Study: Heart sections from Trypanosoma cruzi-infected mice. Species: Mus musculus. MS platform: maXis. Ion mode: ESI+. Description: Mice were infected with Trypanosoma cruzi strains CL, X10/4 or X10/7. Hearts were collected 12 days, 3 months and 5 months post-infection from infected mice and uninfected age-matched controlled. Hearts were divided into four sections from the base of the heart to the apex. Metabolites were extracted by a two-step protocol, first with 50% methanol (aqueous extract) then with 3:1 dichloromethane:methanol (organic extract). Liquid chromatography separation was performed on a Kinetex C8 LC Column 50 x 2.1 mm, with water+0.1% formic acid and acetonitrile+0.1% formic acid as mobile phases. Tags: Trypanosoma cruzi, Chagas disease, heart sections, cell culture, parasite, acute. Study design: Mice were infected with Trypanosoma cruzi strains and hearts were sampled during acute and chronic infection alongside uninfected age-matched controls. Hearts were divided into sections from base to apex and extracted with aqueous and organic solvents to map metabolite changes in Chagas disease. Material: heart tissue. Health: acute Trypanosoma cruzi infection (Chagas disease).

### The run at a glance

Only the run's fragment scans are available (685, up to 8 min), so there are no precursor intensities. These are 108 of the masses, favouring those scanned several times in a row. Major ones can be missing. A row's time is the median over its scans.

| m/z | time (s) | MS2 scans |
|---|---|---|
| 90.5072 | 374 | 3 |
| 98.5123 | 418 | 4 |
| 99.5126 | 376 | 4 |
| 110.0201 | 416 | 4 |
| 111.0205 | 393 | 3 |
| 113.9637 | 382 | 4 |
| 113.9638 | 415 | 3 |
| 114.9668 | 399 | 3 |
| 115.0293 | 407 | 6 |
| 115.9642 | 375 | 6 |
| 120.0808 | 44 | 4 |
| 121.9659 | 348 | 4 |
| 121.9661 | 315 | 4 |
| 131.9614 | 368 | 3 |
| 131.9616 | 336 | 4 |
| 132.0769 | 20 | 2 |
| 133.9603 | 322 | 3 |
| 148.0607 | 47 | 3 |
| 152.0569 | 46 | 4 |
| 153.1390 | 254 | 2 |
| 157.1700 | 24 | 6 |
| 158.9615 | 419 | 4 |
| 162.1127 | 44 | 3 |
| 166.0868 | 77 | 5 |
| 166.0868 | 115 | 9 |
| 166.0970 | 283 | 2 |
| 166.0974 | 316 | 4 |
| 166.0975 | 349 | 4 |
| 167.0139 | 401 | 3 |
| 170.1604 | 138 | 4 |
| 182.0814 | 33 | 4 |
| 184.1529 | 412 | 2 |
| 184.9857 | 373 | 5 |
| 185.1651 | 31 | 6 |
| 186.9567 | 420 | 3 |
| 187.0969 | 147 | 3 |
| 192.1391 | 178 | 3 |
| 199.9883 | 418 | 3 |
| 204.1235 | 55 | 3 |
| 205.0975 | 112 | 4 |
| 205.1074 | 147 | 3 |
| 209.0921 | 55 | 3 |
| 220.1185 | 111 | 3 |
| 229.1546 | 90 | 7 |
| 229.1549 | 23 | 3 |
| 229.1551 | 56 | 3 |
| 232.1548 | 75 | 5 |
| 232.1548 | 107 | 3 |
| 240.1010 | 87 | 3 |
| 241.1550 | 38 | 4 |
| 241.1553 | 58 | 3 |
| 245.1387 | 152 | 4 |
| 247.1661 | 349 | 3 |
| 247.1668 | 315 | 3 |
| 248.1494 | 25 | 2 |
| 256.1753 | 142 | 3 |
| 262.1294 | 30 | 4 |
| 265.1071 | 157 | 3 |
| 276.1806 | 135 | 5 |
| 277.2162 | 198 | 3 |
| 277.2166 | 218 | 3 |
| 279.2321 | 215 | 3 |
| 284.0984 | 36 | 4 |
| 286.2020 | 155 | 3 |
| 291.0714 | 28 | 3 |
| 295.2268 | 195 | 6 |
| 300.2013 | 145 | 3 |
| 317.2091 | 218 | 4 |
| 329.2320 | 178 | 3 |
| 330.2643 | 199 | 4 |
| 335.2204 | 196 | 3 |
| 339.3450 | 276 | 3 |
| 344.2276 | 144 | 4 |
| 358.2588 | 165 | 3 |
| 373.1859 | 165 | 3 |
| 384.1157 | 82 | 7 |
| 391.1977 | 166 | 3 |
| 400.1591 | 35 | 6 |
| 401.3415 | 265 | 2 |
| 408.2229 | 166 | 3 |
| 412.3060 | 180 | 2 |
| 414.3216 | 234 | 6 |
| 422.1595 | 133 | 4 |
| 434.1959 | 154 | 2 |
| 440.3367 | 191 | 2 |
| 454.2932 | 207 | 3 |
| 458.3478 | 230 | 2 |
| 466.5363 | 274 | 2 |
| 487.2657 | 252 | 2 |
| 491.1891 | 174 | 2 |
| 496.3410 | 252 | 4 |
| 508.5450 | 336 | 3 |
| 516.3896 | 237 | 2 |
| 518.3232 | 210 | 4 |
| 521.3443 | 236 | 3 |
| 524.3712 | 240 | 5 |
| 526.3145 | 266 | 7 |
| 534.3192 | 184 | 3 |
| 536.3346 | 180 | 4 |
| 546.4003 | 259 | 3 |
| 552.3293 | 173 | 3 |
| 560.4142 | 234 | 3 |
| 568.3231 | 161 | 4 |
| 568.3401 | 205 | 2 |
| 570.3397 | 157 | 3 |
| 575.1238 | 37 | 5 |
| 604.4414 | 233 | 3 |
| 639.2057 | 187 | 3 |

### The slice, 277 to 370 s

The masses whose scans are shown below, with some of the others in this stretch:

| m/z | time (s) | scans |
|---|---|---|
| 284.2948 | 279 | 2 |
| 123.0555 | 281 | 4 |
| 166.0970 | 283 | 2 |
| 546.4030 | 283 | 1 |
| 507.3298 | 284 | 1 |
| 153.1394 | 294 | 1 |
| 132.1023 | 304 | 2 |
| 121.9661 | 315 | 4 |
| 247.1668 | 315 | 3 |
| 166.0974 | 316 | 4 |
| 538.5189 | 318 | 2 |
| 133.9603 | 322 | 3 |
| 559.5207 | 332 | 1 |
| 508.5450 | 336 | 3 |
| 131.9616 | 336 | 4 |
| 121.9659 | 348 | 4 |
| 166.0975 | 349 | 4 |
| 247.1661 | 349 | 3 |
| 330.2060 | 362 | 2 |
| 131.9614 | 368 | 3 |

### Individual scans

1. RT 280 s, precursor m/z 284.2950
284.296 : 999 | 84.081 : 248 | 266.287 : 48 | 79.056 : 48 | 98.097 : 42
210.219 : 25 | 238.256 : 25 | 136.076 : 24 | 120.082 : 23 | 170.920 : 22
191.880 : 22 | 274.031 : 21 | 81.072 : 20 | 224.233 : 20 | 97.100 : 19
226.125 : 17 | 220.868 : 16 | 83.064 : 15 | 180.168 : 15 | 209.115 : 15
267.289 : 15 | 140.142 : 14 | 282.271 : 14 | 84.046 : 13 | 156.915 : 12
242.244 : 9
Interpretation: Composition C18H38NO+; not identified further. (p = 0.97).
Assigned peaks:
  84.081 C5H10N+
  97.100 C7H13+
  98.097 C6H12N+
  140.142 C9H18N+
  210.219 C14H28N+ loss of C4H10O
  284.296 C18H38NO+ (precursor)

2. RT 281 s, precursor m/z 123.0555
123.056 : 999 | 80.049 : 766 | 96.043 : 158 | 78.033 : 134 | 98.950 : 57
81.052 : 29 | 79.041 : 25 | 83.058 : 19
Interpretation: Likely Nicotinamide, NC(=O)c1cccnc1 (C6H6N2O, [M+H]+). (p = 0.89). Likely class: Pyridines and derivatives.
Structure candidates for C6H6N2O [M+H]+, most likely first:
  Nicotinamide, NC(=O)c1cccnc1, p=89%
  other, p=11%
Assigned peaks:
  78.033 C5H4N+ loss of CH3NO
  80.049 C5H6N+ loss of HNCO
  96.043 C5H6NO+ loss of HCN
  123.056 C6H7N2O+ (precursor)

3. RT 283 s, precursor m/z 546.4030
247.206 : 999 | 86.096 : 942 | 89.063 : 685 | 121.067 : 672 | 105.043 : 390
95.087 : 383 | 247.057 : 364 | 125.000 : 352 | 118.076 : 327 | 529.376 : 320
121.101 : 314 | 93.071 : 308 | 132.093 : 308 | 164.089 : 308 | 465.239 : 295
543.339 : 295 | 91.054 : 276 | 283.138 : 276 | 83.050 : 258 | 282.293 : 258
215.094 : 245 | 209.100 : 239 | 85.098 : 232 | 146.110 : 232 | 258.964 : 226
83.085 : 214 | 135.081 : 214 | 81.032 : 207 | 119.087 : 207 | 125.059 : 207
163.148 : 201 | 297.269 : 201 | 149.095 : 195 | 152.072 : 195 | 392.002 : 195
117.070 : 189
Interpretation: Neutral losses: NH3 to 529.376. Low-mass fragments fit 163.148 C12H19+, 117.070 C9H9+, 95.087 C7H11+, 93.071 C7H9+, 86.096 C5H12N+, 83.085 C6H11+. Possible markers: 86.096 (leucine or isoleucine immonium).

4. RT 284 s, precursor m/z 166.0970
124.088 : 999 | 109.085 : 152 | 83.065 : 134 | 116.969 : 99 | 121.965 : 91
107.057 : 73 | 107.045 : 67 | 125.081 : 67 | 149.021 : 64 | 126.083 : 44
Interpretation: Composition C8H12N3O+; not identified further. This scan alone may not settle the call.

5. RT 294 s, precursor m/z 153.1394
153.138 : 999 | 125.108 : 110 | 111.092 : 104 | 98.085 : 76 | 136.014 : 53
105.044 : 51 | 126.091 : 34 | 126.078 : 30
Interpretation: Composition C9H17N2+; not identified further. (p = 1.00).
Assigned peaks:
  111.092 C6H11N2+ loss of C3H6
  125.108 C7H13N2+ loss of C2H4
  153.138 C9H17N2+ (precursor)

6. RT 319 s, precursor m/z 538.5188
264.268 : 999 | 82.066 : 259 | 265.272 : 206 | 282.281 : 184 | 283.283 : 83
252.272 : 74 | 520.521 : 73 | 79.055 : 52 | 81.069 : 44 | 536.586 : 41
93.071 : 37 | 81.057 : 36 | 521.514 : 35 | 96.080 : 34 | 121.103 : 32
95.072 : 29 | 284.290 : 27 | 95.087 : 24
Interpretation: Lipid: Cer 18:1;O2/16:0 (C34H67NO3, [M+H]+).
Assigned peaks:
  79.055 C6H7+
  81.069 C6H9+
  82.066 C5H8N+
  264.268 C18H34N+
  282.281 C18H36NO+

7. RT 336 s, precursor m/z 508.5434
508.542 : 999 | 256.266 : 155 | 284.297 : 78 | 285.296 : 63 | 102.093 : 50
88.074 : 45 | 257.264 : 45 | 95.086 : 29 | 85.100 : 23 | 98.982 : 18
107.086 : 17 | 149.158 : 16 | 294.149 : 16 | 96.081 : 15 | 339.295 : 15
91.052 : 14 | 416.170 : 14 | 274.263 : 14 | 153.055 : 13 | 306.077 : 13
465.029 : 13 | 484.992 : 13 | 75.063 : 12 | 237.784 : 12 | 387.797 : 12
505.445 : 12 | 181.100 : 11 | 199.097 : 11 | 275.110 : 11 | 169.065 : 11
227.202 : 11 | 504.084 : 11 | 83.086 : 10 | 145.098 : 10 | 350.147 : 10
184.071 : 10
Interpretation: Likely formula C34H69NO ([M+H]+, ion C34H70NO+).

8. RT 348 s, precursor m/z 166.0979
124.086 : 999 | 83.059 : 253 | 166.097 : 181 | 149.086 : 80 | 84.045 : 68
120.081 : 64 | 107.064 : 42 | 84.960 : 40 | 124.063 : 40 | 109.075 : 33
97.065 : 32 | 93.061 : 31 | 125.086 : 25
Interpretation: Likely formula C8H11N3O ([M+H]+, ion C8H12N3O+). (p = 0.92).
Structure candidates for C8H11N3O [M+H]+, most likely first:
  N-(4,6-dimethylpyrimidin-2-yl)acetamide, CC(=O)Nc1nc(C)cc(C)n1, p=5%
  N-(2,5-dimethylpyrimidin-4-yl)acetamide, CC(=O)Nc1nc(C)ncc1C (in silico), p=5%
  other, p=90%
Assigned peaks:
  83.059 C4H7N2+ loss of C4H5NO
  84.045 C4H6NO+ loss of C4H6N2
  124.086 C6H10N3+ loss of C2H2O
  166.097 C8H12N3O+ (precursor)

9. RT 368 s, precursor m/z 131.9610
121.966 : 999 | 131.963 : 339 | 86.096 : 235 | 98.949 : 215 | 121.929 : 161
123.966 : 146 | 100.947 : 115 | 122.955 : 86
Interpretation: Reads as inorganic or metal-containing ion. This scan alone may not settle the call. (p = 0.72)

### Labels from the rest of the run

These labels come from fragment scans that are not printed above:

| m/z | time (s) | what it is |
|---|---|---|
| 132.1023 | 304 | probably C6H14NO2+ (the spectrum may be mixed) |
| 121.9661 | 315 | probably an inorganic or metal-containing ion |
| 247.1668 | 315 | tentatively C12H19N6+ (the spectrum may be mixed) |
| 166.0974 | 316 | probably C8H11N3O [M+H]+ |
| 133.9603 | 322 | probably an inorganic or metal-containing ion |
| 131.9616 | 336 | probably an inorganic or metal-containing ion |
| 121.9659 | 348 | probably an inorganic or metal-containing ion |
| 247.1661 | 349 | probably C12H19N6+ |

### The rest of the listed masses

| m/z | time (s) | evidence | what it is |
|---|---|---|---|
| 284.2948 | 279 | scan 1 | C18H38NO+ |
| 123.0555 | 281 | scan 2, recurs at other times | likely Nicotinamide, C6H6N2O [M+H]+ (perhaps background, or a peak's tail) |
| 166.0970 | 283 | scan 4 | probably C8H12N3O+ |
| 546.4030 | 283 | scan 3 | unassigned |
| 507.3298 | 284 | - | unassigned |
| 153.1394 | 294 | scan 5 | C9H17N2+ |
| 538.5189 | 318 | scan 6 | Cer 18:1;O2/16:0, C34H67NO3 [M+H]+ |
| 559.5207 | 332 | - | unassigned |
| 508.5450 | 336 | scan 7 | probably C34H69NO [M+H]+ |
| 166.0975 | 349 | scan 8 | probably C8H11N3O [M+H]+ |
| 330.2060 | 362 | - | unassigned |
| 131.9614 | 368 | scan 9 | probably an inorganic or metal-containing ion |